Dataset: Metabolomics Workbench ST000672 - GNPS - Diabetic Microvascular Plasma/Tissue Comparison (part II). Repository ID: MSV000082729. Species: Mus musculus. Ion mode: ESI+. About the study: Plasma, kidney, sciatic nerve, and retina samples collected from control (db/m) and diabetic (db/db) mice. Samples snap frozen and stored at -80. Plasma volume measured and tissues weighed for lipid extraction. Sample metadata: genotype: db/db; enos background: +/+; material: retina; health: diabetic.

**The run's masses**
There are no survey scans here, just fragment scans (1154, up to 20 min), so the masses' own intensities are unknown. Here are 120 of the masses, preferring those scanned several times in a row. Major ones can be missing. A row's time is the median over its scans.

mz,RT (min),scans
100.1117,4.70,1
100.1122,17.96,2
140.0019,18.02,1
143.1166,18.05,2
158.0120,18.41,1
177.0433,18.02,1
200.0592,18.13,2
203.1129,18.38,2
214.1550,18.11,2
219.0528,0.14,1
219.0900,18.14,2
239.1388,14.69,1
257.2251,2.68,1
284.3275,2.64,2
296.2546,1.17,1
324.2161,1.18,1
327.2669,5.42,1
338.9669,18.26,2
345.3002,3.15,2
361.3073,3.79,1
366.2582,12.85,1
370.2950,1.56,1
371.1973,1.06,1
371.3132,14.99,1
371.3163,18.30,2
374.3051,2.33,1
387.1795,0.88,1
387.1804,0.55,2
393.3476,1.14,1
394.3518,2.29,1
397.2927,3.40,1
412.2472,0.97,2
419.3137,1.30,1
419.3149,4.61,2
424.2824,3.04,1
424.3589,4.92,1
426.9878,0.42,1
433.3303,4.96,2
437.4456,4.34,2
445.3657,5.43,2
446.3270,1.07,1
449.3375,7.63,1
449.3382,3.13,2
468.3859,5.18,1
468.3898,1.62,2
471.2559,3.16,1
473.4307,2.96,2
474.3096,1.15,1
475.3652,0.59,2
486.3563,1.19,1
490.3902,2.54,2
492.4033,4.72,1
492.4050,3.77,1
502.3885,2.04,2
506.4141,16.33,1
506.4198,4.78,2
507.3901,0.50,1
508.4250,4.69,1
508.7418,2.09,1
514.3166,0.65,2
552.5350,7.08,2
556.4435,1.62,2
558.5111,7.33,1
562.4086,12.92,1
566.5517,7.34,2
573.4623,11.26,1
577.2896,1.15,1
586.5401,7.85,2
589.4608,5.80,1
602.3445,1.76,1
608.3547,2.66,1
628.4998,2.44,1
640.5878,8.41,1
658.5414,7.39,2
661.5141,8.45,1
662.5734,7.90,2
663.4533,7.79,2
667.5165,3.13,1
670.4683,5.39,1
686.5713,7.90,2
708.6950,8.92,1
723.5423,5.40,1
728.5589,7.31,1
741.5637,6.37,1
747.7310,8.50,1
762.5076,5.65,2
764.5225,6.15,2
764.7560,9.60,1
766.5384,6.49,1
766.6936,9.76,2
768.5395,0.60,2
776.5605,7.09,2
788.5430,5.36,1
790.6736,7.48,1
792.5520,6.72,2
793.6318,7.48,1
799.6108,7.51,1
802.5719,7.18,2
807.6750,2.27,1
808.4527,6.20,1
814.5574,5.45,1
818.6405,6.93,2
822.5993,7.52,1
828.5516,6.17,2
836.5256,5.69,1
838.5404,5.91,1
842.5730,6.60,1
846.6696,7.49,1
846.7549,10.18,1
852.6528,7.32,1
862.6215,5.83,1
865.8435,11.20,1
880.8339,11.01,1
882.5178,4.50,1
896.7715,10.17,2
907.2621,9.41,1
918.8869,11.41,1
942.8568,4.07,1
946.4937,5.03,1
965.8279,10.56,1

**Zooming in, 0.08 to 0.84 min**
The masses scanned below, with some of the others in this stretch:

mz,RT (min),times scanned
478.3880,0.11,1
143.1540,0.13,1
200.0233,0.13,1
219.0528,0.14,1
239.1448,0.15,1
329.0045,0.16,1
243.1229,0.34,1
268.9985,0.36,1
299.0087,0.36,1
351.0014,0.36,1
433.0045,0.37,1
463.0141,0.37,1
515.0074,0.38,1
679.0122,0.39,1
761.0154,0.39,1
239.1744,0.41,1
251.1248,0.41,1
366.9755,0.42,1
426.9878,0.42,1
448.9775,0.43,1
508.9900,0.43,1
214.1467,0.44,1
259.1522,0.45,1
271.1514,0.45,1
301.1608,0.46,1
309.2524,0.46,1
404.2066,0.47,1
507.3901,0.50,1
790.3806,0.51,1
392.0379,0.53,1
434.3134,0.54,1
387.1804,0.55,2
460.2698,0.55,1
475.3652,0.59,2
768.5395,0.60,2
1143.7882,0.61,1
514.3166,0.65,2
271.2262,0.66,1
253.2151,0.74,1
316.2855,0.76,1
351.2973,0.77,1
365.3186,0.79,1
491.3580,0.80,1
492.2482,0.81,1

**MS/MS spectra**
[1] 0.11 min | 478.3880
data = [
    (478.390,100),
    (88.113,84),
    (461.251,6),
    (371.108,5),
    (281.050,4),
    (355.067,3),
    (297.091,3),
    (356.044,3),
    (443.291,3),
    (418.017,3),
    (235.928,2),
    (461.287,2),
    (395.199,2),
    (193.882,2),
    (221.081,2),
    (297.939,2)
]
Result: Tentative composition C29H52NO4+. A better scan would help confirm this. (p = 0.86)

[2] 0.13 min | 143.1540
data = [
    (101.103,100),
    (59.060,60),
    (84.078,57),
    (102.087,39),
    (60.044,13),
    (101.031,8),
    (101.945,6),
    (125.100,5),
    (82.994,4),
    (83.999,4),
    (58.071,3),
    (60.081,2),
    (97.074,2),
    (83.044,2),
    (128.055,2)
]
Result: Fragments with one fitting formula: 59.060 C2H7N2+. Formula: undetermined. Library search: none.

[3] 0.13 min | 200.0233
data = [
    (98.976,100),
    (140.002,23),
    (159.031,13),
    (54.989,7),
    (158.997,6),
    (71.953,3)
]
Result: Probably not a sample metabolite as such: calcium adduct ion, CaC6H10NO4+. (p = 0.80)

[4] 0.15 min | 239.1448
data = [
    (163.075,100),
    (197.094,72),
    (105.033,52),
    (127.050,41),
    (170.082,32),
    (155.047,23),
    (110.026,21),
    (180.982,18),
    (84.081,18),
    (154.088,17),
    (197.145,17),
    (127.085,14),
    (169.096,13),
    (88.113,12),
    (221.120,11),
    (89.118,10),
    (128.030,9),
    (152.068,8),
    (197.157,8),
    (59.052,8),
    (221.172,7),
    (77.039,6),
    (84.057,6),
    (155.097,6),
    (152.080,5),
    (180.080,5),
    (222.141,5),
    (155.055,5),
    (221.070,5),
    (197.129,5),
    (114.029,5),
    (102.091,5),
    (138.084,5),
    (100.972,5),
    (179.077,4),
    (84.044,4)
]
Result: Fragments with one fitting formula: 77.039 C6H5+. Formula: undetermined. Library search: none.

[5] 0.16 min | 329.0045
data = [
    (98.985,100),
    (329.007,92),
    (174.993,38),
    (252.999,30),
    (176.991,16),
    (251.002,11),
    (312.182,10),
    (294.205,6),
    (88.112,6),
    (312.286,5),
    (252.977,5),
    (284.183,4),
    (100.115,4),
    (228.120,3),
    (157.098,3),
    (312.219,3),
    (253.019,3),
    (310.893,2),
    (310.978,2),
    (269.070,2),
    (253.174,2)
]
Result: Fragments with one fitting formula: 88.112 C5H14N+. Formula: undetermined. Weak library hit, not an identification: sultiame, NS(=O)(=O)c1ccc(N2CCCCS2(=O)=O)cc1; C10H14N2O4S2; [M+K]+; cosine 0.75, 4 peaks.

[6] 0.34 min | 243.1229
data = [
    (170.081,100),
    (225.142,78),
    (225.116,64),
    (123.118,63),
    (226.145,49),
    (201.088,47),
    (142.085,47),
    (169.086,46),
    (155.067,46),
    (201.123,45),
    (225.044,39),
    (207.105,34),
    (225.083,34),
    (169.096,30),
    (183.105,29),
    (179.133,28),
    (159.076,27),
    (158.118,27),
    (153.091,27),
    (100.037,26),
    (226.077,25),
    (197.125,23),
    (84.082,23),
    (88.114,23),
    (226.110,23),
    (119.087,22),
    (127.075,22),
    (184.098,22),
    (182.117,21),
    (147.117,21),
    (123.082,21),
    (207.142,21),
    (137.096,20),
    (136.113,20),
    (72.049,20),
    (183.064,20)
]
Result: Fragments with one fitting formula: 136.113 C9H14N+, 84.082 C5H10N+. Often a marker: 84.082 (lysine or pipecolate immonium); isomers are possible. Formula: undetermined. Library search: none.

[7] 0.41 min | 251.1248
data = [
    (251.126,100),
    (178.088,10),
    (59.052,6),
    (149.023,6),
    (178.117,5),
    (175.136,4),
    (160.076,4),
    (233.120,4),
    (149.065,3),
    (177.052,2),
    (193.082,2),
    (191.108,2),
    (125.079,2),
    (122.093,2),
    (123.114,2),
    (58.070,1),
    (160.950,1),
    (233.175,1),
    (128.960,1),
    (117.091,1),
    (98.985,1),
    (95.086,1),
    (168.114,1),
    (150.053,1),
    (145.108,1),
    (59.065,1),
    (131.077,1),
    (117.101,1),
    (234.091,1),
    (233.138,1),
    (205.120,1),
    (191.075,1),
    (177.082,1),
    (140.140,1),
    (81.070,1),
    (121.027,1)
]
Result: Tentative composition C12H20NaO4+. A better scan would help confirm this.

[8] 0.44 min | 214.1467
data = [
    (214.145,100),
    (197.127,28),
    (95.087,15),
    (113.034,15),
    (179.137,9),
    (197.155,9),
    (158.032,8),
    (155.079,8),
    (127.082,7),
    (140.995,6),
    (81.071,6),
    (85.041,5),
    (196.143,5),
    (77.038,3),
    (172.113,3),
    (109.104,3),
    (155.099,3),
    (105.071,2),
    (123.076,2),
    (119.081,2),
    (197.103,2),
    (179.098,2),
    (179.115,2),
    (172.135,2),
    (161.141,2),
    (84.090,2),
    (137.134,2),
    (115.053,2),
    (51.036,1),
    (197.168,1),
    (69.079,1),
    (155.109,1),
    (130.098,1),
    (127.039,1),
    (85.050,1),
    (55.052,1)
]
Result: Fragments with one fitting formula: 172.135 C9H18NO2+, 172.113 C12H14N+, 95.087 C7H11+. Formula: undetermined. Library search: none.

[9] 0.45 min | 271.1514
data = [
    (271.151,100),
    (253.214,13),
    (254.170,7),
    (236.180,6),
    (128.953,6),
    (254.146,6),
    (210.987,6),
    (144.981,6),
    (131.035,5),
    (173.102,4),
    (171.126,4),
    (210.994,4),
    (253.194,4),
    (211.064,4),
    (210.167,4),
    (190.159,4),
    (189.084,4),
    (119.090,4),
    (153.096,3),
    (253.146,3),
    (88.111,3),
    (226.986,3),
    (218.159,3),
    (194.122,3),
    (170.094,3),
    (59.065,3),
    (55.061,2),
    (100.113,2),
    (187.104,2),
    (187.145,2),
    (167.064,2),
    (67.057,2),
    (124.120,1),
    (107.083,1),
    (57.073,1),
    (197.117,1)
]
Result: Formula: undetermined. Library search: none.

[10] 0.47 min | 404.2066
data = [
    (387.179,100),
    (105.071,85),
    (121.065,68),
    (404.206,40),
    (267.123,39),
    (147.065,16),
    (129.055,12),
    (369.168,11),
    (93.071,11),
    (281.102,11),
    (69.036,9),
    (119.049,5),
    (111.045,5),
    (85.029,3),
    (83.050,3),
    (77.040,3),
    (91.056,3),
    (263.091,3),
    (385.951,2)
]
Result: C22H30NO6+; most likely C22H26O6 as [M+NH4]+. No structure assigned. (p = 0.99).
Possible structures for C22H26O6 [M+NH4]+ (probability):
  Cc1ccc(C2OC3COC(c4ccc(C)cc4)OC3C(C(O)CO)O2)cc1, p=0.47
  Cc1cccc(C2OC3COC(c4cccc(C)c4)OC3C(C(O)CO)O2)c1, p=0.06
  Cc1ccccc1C1OC2COC(c3ccccc3C)OC2C(C(O)CO)O1, p=0.05
  Cc1ccc(C2OCC(C3OC(c4ccc(C)cc4)OC3C(O)CO)O2)cc1, p=0.04
  none of these, p=0.38

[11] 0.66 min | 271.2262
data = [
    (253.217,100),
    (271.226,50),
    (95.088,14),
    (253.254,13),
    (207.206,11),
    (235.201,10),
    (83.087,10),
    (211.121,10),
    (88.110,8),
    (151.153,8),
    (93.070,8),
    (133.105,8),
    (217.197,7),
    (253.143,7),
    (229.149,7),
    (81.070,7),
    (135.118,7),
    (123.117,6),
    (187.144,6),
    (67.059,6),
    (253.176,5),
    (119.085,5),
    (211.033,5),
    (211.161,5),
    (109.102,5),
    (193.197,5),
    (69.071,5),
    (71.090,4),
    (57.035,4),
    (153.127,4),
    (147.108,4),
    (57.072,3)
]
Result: Precursor loses H2O to 253.217. C16H31O3+; most likely C16H30O3 as [M+H]+. No structure assigned. (p = 0.81).
Possible structures for C16H30O3 [M+H]+ (probability):
  8-Oxohexadecanoic acid, CCCCCCCCC(=O)CCCCCCC(=O)O, p=0.23
  hexadeca-1,3-diene-1,1,2-triol, CCCCCCCCCCCCC=CC(O)=C(O)O, p=0.05
  10-keto palmitic acid, CCCCCCC(=O)CCCCCCCCC(=O)O, p=0.04
  none of these, p=0.68

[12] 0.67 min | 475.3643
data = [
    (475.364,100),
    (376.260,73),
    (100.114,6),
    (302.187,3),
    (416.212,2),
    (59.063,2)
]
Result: Tentative formulas, best first: C27H47N4O3+ 0.08. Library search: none.

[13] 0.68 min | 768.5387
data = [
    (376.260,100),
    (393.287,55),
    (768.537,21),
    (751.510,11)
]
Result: Precursor loses NH3 to 751.510. Tentative composition C42H70N7O6+. Another ion of the same compound would help confirm this. (p = 0.69)

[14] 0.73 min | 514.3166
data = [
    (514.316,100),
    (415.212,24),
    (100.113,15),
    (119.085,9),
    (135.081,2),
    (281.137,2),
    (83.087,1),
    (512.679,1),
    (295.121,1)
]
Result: Fragments with one fitting formula: 135.081 C9H11O+, 119.085 C9H11+, 100.113 C6H14N+. Tentative formulas, best first: C30H44NO6+ 0.58. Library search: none.

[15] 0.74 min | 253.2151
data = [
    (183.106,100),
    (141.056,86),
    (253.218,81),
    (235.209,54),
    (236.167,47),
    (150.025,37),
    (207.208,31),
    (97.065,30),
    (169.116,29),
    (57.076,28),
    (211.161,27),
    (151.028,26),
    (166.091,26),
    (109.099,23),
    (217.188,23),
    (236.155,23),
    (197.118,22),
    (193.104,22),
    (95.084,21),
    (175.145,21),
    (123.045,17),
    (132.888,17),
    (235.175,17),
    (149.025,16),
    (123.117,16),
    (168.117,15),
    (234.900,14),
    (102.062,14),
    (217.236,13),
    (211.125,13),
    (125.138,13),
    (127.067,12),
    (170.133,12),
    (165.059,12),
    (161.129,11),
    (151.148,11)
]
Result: Tentative composition C16H29O2+. A better scan would help confirm this.

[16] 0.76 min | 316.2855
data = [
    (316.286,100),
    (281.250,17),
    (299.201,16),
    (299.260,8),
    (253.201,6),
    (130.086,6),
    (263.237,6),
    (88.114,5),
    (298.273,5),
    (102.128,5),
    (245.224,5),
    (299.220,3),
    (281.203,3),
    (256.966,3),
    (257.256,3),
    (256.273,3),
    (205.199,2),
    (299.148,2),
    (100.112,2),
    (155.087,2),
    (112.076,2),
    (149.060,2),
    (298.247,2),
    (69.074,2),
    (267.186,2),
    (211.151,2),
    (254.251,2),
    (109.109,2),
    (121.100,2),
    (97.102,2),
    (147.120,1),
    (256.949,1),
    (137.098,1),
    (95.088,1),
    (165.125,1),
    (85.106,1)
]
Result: Precursor loses NH3 to 299.260, H2O + NH3 to 281.250. Ion formula C18H38NO3+; adduct and structure open.

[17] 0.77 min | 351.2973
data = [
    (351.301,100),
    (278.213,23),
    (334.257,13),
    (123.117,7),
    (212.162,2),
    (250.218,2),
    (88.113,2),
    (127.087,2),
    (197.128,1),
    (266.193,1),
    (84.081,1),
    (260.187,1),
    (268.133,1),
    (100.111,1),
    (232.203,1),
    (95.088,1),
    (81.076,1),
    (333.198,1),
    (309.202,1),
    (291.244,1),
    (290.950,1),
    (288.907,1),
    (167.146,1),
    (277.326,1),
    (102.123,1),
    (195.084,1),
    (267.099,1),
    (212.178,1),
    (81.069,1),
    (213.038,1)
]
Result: Fragments with one fitting formula: 123.117 C9H15+, 88.113 C5H14N+, 84.081 C5H10N+. Formula: undetermined. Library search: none.

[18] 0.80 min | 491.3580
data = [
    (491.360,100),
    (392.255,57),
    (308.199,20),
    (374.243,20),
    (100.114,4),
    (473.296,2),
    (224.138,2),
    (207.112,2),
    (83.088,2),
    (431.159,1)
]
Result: Tentative formulas, best first: C27H47N4O4+ 0.22. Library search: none.

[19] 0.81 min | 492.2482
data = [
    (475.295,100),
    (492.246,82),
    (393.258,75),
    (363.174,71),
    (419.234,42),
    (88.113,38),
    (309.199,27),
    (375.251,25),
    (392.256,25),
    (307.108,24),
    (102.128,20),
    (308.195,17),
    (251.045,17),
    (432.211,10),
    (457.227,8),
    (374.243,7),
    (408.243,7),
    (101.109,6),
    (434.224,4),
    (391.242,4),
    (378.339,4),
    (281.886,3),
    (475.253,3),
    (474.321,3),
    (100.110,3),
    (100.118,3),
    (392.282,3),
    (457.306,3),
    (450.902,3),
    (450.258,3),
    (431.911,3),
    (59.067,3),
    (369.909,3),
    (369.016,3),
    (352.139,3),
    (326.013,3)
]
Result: Fragments with one fitting formula: 102.128 C6H16N+, 88.113 C5H14N+. Formula: undetermined. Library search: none.

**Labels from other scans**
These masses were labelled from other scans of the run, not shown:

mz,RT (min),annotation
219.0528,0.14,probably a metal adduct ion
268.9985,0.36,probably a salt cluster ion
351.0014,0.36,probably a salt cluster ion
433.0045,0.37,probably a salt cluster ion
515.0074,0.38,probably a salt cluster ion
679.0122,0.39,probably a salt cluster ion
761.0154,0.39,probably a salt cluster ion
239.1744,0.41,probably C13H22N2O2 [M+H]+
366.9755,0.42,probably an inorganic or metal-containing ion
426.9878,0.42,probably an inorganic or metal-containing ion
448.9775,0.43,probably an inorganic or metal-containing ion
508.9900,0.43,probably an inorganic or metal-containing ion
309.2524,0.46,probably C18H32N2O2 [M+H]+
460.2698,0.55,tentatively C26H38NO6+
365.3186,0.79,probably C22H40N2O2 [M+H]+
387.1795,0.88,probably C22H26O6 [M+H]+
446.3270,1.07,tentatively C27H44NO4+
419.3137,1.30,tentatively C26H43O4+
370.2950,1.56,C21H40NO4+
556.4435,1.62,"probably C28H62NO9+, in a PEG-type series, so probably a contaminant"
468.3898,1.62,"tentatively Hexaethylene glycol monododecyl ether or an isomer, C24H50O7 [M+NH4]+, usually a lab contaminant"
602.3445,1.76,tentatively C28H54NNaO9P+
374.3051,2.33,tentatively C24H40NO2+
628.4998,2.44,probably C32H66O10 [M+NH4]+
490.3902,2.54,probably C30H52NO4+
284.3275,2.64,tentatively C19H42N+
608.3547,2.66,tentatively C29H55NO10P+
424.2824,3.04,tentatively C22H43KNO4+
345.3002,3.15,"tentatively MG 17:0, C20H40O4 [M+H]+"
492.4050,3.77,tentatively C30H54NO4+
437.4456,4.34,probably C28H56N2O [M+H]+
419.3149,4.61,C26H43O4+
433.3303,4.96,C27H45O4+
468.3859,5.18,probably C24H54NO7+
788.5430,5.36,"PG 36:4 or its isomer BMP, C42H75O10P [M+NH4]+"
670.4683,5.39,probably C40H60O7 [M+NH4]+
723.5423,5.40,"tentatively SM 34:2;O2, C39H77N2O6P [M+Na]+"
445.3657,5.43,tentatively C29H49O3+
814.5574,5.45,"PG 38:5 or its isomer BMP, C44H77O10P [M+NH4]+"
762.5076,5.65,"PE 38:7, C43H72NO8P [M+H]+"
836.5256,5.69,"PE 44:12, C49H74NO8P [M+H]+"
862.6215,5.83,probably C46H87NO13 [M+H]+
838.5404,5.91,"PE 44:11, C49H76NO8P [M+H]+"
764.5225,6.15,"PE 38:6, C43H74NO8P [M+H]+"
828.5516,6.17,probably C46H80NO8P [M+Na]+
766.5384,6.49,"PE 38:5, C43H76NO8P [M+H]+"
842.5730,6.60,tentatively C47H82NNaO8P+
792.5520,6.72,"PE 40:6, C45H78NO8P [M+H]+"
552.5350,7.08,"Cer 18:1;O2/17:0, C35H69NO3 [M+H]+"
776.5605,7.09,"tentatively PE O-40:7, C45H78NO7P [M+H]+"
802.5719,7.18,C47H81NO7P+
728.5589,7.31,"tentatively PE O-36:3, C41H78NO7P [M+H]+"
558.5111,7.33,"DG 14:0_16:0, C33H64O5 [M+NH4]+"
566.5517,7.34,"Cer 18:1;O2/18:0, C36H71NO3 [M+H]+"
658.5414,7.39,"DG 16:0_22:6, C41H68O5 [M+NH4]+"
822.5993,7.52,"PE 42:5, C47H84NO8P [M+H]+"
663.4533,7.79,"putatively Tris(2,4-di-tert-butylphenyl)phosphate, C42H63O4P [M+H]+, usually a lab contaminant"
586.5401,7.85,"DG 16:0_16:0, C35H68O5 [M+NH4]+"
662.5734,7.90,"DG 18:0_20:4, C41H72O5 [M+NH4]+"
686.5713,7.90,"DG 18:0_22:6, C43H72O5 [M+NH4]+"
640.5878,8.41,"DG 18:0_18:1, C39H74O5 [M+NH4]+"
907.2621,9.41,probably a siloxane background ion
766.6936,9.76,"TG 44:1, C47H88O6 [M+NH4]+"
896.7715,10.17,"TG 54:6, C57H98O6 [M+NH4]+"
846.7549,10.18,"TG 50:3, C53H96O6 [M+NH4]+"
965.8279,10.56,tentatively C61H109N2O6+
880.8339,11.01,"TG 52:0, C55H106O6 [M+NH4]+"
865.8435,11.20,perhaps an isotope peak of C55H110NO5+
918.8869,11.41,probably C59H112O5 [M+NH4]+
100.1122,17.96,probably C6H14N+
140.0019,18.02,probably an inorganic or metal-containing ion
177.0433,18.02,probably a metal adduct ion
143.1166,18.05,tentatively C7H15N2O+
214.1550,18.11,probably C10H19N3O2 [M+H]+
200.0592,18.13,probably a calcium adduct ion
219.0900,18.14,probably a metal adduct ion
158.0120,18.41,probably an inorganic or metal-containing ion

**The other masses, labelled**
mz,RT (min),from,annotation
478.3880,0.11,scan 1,tentatively C29H52NO4+
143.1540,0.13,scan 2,unlabelled
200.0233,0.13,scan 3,probably a calcium adduct ion
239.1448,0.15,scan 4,unlabelled
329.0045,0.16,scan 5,unlabelled
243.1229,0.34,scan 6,unlabelled
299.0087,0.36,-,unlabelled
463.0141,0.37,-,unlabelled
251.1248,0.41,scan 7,tentatively C12H20NaO4+
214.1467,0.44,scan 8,unlabelled
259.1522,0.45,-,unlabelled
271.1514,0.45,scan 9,unlabelled
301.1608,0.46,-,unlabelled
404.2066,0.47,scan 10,probably C22H26O6 [M+NH4]+
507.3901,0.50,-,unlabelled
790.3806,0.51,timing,probably [2M+NH4]+ of the molecule that gives 404.2066 (C22H26O6)
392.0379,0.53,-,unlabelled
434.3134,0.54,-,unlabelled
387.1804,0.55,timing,probably [M+H]+ of the molecule that gives 404.2066 (C22H26O6)
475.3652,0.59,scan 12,unlabelled
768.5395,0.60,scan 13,tentatively C42H70N7O6+
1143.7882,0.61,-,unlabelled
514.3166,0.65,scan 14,unlabelled
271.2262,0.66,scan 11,probably C16H30O3 [M+H]+
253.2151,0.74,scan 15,tentatively C16H29O2+
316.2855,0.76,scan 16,probably C18H38NO3+
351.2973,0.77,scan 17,unlabelled
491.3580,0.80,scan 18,unlabelled
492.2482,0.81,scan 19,unlabelled
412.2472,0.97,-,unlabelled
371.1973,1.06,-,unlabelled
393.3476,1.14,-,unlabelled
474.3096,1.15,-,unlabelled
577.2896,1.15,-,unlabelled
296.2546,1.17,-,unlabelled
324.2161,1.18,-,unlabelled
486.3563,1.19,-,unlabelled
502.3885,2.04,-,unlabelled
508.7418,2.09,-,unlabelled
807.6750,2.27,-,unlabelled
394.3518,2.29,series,"probably a PEG-type polymer or detergent, one of a series with steps of C2H4O"
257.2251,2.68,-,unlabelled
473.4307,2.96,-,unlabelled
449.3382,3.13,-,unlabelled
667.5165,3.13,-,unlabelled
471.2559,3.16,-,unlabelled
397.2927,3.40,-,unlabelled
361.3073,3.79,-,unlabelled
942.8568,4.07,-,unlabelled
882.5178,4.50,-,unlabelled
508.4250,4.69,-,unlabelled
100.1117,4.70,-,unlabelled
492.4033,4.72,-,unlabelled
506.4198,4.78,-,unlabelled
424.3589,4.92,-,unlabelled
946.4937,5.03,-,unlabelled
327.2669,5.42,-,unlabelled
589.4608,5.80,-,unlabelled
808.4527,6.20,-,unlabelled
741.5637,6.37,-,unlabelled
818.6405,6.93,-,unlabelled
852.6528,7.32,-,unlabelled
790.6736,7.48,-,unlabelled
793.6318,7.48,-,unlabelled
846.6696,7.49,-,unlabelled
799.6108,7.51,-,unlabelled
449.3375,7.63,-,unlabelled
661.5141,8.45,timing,probably [M+K]+ of the molecule that gives 640.5878 (DG 18:0_18:1)
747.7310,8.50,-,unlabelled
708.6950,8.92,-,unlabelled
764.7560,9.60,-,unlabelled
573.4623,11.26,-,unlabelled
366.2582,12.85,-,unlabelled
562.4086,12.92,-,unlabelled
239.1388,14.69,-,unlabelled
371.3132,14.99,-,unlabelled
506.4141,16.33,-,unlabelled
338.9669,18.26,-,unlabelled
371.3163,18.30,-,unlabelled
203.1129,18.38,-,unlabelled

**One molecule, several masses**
- At 0.47 min, 3 masses probably come from one molecule, C22H26O6: 404.2066 [M+NH4]+, 387.1804 [M+H]+ and 790.3806 [2M+NH4]+.
- At 8.41 min, 2 masses probably come from one molecule, DG 18:0_18:1 (C39H74O5): 640.5878 [M+NH4]+ and 661.5141 [M+K]+.